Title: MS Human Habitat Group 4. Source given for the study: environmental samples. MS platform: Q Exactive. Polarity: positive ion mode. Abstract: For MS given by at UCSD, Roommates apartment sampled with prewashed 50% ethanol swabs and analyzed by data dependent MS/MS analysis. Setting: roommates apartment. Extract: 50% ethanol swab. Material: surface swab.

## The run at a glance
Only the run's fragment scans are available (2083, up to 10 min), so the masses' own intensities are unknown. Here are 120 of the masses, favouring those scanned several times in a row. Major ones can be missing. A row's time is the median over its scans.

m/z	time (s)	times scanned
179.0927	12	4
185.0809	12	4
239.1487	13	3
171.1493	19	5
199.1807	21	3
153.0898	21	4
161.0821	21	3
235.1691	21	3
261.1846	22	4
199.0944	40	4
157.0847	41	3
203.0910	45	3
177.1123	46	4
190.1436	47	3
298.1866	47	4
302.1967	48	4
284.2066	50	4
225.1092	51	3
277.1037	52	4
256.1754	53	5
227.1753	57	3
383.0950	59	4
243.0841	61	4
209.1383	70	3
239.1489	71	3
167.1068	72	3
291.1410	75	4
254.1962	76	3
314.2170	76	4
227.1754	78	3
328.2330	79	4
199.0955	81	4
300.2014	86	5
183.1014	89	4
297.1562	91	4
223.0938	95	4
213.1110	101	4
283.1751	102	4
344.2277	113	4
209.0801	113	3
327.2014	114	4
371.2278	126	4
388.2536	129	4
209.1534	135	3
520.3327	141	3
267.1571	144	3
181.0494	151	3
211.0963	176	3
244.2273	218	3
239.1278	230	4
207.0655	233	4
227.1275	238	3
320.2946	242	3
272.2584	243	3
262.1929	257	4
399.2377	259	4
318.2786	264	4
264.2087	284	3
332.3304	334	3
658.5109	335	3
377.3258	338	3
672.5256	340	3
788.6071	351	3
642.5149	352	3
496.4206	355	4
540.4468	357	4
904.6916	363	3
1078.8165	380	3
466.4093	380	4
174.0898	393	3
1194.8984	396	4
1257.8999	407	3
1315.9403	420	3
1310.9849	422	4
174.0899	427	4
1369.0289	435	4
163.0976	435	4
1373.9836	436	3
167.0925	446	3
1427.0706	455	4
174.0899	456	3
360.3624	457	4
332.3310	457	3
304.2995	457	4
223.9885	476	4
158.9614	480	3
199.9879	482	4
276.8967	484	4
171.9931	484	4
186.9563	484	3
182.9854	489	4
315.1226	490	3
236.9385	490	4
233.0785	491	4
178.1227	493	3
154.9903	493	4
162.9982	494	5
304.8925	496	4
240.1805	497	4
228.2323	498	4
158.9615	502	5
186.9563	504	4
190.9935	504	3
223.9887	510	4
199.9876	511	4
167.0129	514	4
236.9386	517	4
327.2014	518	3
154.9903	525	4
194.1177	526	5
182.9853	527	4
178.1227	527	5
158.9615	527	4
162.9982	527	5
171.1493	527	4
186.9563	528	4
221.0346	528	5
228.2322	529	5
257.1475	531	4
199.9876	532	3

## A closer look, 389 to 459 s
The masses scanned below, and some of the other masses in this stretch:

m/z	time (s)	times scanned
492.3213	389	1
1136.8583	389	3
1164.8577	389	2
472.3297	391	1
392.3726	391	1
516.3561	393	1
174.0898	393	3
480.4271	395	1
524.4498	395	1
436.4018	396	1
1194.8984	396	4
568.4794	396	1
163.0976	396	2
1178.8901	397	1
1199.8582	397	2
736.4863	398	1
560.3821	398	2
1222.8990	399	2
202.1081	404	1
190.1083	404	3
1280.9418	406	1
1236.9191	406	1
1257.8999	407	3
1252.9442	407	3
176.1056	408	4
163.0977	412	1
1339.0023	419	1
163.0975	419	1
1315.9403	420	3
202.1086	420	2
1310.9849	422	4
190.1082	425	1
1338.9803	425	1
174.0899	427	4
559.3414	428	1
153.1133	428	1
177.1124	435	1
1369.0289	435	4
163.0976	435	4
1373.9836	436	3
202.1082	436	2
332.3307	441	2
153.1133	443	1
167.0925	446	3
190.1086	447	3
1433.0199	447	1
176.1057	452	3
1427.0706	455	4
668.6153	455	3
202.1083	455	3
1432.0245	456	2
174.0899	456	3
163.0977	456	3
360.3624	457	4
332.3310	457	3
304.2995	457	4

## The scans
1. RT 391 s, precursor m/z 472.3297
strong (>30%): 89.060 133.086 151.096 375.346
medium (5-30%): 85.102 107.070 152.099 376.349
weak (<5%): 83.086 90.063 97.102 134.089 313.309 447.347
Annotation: Tentatively 2-[2-(2-hexadecoxyethoxy)ethoxy]ethyl hydrogen sulfate, CCCCCCCCCCCCCCCCOCCOCCOCCOS(=O)(=O)O or a related isomer (C22H46O7S, [M+NH4]+). Likely class: Organic sulfuric acids and derivatives.
Peaks:
- 375.346 C22H47O4+ (loss of H3NO3S)
- 151.096 C6H15O4+
- 107.070 C4H11O3+
- 89.060 C4H9O2+
- 85.102 C6H13+

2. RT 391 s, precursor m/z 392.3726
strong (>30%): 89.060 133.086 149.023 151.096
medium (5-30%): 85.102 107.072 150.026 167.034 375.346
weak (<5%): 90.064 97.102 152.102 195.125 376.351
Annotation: C22H50NO4+; most likely C22H46O4 as [M+NH4]+. No structure assigned.
Peaks:
- 375.346 C22H47O4+ (loss of NH3)
- 151.096 C6H15O4+
- 85.102 C6H13+
Ranked candidates for C22H46O4 [M+NH4]+:
- 2-[2-(2-hexadecoxyethoxy)ethoxy]ethanol, CCCCCCCCCCCCCCCCOCCOCCOCCO (0.52)
- 2-[2-[2-(2-hexyldecoxy)ethoxy]ethoxy]ethanol, CCCCCCCCC(CCCCCC)COCCOCCOCCO (0.04)
- CC(C)CCCCCCCCCCCCCOCCOCCOCCO (in silico) (0.03)
- not listed (0.41)

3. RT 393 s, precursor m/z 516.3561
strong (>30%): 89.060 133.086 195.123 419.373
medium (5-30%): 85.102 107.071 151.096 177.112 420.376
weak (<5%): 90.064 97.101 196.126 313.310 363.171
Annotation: Tentatively CCCCCCCCCCCCCCCCOCCOCCOCCOCCOS(=O)(=O)O or a related isomer (C24H50O8S, [M+NH4]+). Likely class: Organic sulfuric acids and derivatives.
Peaks:
- 419.373 C24H51O5+ (loss of H3NO3S)
- 195.123 C8H19O5+
- 177.112 C8H17O4+
- 151.096 C6H15O4+
- 107.071 C4H11O3+
- 97.101 C7H13+
- 89.060 C4H9O2+
- 85.102 C6H13+

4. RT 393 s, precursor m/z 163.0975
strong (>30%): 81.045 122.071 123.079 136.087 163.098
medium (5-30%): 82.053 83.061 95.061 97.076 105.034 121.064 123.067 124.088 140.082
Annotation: Composition C8H11N4+; not identified further.
Peaks:
- 163.098 precursor
- 136.087 C7H10N3+ (loss of HCN)
- 124.088 C6H10N3+ (loss of C2HN)
- 123.079 C6H9N3+•
- 123.067 C5H7N4+ (loss of C3H4)
- 122.071 C6H8N3+ (loss of C2H3N)
- 97.076 C5H9N2+ (loss of C3H2N2)
- 95.061 C5H7N2+ (loss of C3H4N2)
- 83.061 C4H7N2+ (loss of C4H4N2)
- 81.045 C4H5N2+ (loss of C4H6N2)

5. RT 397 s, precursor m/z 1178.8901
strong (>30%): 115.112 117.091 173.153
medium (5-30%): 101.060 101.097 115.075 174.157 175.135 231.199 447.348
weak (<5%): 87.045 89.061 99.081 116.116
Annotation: Small ions: 117.091 C6H13O2+, 115.112 C7H15O+, 115.075 C6H11O2+, 101.097 C6H13O+, 101.060 C5H9O2+. No formula scored well. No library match.

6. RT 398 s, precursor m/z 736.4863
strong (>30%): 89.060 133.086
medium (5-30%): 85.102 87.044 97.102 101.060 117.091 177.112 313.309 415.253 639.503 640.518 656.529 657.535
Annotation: Tentatively CCCCCCCCCCCCCCCCOCCOCCOCCOCCOCCOCCOCCOCCOCCOS(=O)(=O)O or a related isomer (C34H70O13S, [M+NH4]+).
Peaks:
- 639.503 C34H71O10+ (loss of H3NO3S)
- 415.253 C18H39O10+
- 313.309 C20H41O2+
- 177.112 C8H17O4+
- 117.091 C6H13O2+
- 101.060 C5H9O2+
- 97.102 C7H13+
- 89.060 C4H9O2+
- 87.044 C4H7O2+
- 85.102 C6H13+

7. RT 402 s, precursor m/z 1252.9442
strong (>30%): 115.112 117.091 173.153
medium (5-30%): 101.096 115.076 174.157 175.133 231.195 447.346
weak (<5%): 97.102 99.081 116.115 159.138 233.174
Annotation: Small ions: 117.091 C6H13O2+, 115.112 C7H15O+, 115.076 C6H11O2+, 101.096 C6H13O+. No formula scored well. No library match.

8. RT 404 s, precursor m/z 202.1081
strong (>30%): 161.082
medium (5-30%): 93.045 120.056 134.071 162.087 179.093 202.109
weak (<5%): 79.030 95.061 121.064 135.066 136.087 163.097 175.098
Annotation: Composition C10H12N5+; not identified further.
Peaks:
- 202.109 precursor
- 175.098 C9H11N4+ (loss of HCN)
- 163.097 C8H11N4+ (loss of C2HN)
- 161.082 C8H9N4+ (loss of C2H3N)
- 134.071 C7H8N3+ (loss of C3H4N2)
- 120.056 C6H6N3+ (loss of C4H6N2)
- 93.045 C5H5N2+
- 79.030 C4H3N2+

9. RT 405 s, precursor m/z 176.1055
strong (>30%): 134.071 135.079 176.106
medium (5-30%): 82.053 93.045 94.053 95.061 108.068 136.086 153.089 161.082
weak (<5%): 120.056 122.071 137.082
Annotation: Small ions: 134.071 C7H8N3+. No formula scored well. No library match.

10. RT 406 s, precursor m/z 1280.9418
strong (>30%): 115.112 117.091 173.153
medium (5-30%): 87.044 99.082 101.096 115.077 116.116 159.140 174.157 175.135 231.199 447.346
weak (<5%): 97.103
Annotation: Small ions: 117.091 C6H13O2+, 115.112 C7H15O+, 101.096 C6H13O+, 87.044 C4H7O2+. No formula scored well. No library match.

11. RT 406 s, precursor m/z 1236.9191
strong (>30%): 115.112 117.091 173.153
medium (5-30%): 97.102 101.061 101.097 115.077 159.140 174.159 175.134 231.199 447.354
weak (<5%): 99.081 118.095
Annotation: Small ions: 117.091 C6H13O2+, 115.112 C7H15O+, 101.097 C6H13O+. No formula scored well. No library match.

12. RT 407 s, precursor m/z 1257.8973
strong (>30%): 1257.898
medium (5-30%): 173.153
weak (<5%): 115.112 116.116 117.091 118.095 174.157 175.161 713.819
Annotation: Small ions: 117.091 C6H13O2+, 115.112 C7H15O+. No formula scored well. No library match.

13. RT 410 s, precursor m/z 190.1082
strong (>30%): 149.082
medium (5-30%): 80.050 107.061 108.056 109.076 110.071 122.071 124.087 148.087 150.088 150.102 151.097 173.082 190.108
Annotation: Composition C9H12N5+; not identified further.
Peaks:
- 190.108 precursor
- 173.082 C9H9N4+ (loss of NH3)
- 151.097 C7H11N4+ (loss of C2HN)
- 150.102 C8H12N3+ (loss of CN2)
- 149.082 C7H9N4+ (loss of C2H3N)
- 148.087 C8H10N3+ (loss of CH2N2)
- 124.087 C6H10N3+ (loss of C3H2N2)
- 122.071 C6H8N3+ (loss of C3H4N2)
- 110.071 C5H8N3+ (loss of C4H4N2)
- 109.076 C6H9N2+ (loss of C3H3N3)
- 108.056 C5H6N3+ (loss of C4H6N2)
- 107.061 C6H7N2+ (loss of C3H5N3)
- 80.050 C5H6N+

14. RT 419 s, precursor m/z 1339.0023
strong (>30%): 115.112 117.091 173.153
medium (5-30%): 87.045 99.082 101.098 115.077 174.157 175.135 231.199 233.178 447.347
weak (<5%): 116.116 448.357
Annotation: Small ions: 117.091 C6H13O2+, 115.112 C7H15O+, 87.045 C4H7O2+. No formula scored well. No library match.

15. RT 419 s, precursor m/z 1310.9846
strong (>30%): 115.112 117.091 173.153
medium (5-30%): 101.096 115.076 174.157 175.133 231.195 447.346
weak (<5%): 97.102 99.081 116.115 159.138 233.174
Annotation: Small ions: 117.091 C6H13O2+, 115.112 C7H15O+, 115.076 C6H11O2+, 101.096 C6H13O+. No formula scored well. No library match.

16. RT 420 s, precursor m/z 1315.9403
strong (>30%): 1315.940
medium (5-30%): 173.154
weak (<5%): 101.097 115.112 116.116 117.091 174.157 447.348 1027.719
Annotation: Small ions: 173.154 C10H21O2+, 117.091 C6H13O2+, 115.112 C7H15O+, 101.097 C6H13O+. No formula scored well. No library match.

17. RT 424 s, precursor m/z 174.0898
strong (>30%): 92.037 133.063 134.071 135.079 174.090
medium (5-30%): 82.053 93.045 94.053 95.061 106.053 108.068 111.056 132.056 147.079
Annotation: Small ions: 134.071 C7H8N3+, 132.056 C7H6N3+, 95.061 C5H7N2+. No formula scored well. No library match.

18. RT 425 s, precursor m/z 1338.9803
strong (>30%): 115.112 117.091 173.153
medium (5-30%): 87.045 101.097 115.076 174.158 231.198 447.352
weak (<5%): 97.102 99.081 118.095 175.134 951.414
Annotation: Small ions: 117.091 C6H13O2+, 115.112 C7H15O+. No formula scored well. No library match.

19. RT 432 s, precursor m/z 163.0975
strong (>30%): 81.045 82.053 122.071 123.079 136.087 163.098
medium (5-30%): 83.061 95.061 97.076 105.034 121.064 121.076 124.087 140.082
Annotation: Composition C8H11N4+; not identified further.
Peaks:
- 163.098 precursor
- 136.087 C7H10N3+ (loss of HCN)
- 124.087 C6H10N3+ (loss of C2HN)
- 123.079 C6H9N3+•
- 122.071 C6H8N3+ (loss of C2H3N)
- 121.076 C7H9N2+ (loss of CH2N2)
- 97.076 C5H9N2+ (loss of C3H2N2)
- 95.061 C5H7N2+ (loss of C3H4N2)
- 83.061 C4H7N2+ (loss of C4H4N2)
- 81.045 C4H5N2+ (loss of C4H6N2)

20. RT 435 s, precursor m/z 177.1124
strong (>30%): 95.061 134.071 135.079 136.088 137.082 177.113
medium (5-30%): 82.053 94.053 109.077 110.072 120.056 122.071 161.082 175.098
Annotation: Composition C9H13N4+; not identified further.
Peaks:
- 177.113 precursor
- 161.082 C8H9N4+ (loss of CH4)
- 137.082 C6H9N4+ (loss of C3H4)
- 136.088 C7H10N3+ (loss of C2H3N)
- 135.079 C7H9N3+•
- 134.071 C7H8N3+ (loss of C2H5N)
- 122.071 C6H8N3+ (loss of C3H5N)
- 120.056 C6H6N3+ (loss of C3H7N)
- 110.072 C5H8N3+ (loss of C4H5N)
- 109.077 C6H9N2+ (loss of C3H4N2)
- 95.061 C5H7N2+ (loss of C4H6N2)
- 94.053 C5H6N2+•

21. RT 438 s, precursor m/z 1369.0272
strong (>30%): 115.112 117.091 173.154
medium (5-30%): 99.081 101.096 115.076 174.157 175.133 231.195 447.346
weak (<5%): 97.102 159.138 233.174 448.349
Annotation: Small ions: 117.091 C6H13O2+, 115.112 C7H15O+, 115.076 C6H11O2+, 101.096 C6H13O+, 99.081 C6H11O+. No formula scored well. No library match.

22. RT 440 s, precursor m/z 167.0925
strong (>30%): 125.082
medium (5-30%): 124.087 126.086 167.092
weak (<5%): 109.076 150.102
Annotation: C7H11N4O+; most likely C7H10N4O as [M+H]+. No structure assigned. Likely class: Organonitrogen compounds.
Peaks:
- 167.092 precursor
- 125.082 C5H9N4+ (loss of C2H2O)
- 124.087 C6H10N3+ (loss of HNCO)
Ranked candidates for C7H10N4O [M+H]+:
- CC(=O)Nc1nc(C)nc(C)n1 (in silico) (0.06)
- CC(=O)Nc1nnc(C)c(C)n1 (in silico) (0.05)
- N-[6-(methylamino)pyrimidin-4-yl]acetamide, CNc1cc(NC(C)=O)ncn1 (0.04)
- not listed (0.85)

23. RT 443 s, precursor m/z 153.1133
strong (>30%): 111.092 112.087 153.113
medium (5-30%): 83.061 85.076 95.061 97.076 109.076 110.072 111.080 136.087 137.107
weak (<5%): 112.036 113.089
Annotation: Composition C7H13N4+; not identified further.
Peaks:
- 153.113 precursor
- 136.087 C7H10N3+ (loss of NH3)
- 112.087 C5H10N3+ (loss of C2H3N)
- 111.092 C6H11N2+ (loss of CH2N2)
- 110.072 C5H8N3+ (loss of C2H5N)
- 109.076 C6H9N2+ (loss of CH4N2)
- 97.076 C5H9N2+ (loss of C2H4N2)
- 95.061 C5H7N2+ (loss of C2H6N2)
- 85.076 C4H9N2+ (loss of C3H4N2)
- 83.061 C4H7N2+ (loss of C3H6N2)

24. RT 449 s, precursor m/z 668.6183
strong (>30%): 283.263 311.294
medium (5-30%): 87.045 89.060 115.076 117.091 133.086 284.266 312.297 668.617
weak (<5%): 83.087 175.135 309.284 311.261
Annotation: Ion formula probably C41H82NO5+.
Peaks:
- 668.617 precursor
- 311.294 C20H39O2+
- 283.263 C18H35O2+
- 117.091 C6H13O2+
- 115.076 C6H11O2+
- 87.045 C4H7O2+

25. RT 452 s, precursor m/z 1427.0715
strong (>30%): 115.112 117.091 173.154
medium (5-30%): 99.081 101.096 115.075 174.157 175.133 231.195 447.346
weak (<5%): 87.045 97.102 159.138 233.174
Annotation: Small ions: 117.091 C6H13O2+, 115.112 C7H15O+, 115.075 C6H11O2+, 101.096 C6H13O+, 99.081 C6H11O+. No formula scored well. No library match.

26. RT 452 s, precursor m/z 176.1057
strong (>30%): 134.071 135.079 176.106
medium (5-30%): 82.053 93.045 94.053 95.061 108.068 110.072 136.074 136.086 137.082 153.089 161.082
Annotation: Ion formula probably C11H14NO+. The call may need more than this one scan.

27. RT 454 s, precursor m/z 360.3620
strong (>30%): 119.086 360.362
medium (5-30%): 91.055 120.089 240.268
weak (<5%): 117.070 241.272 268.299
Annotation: Composition C25H46N+; not identified further. Likely class: Benzene and substituted derivatives.
Peaks:
- 360.362 precursor
- 268.299 C18H38N+ (loss of C7H8)
- 240.268 C16H34N+
- 119.086 C9H11+
- 91.055 C7H7+

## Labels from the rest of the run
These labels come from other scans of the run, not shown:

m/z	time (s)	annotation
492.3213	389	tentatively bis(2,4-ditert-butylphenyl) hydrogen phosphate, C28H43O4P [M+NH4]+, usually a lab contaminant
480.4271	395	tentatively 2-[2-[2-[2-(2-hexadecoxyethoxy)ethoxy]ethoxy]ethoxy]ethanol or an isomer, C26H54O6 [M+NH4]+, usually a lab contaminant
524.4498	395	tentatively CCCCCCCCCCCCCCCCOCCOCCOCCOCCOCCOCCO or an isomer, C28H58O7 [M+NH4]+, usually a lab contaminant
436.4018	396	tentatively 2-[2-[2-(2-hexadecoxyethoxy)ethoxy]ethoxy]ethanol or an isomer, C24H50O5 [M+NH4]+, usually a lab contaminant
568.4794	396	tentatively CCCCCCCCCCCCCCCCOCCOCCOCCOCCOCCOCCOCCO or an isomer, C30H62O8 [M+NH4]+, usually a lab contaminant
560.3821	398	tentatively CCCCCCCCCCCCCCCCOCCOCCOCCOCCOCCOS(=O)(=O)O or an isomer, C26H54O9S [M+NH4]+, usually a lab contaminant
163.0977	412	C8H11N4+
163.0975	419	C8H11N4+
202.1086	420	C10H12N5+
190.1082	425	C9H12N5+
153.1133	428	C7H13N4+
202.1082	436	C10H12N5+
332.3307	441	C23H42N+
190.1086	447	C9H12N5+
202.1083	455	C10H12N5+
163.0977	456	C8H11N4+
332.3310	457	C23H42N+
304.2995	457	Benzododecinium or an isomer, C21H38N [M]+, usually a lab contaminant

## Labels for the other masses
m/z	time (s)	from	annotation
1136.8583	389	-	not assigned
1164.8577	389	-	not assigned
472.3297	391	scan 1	tentatively 2-[2-(2-hexadecoxyethoxy)ethoxy]ethyl hydrogen sulfate or an isomer, C22H46O7S [M+NH4]+, usually a lab contaminant
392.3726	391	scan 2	probably C22H46O4 [M+NH4]+
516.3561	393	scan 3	tentatively CCCCCCCCCCCCCCCCOCCOCCOCCOCCOS(=O)(=O)O or an isomer, C24H50O8S [M+NH4]+, usually a lab contaminant
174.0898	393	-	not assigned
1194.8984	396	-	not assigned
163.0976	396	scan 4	C8H11N4+
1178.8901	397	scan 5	not assigned
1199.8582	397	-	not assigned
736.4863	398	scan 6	tentatively CCCCCCCCCCCCCCCCOCCOCCOCCOCCOCCOCCOCCOCCOCCOS(=O)(=O)O or an isomer, C34H70O13S [M+NH4]+, usually a lab contaminant
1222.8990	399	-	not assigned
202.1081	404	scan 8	C10H12N5+
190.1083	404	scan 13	C9H12N5+
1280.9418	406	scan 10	not assigned
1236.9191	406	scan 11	not assigned
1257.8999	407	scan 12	not assigned
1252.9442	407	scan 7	not assigned
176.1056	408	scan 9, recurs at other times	not assigned (perhaps background, or a peak's tail)
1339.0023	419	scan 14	not assigned
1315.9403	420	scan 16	not assigned
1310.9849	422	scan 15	not assigned
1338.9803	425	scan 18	not assigned
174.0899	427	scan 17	not assigned
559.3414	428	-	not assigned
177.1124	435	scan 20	C9H13N4+
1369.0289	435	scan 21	not assigned
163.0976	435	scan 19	C8H11N4+
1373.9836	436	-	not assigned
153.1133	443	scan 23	C7H13N4+
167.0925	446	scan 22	probably C7H10N4O [M+H]+
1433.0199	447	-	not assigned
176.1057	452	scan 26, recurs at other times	tentatively C11H14NO+ (perhaps background, or a peak's tail)
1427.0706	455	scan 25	not assigned
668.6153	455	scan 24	tentatively C41H82NO5+
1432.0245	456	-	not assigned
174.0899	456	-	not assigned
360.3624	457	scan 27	C25H46N+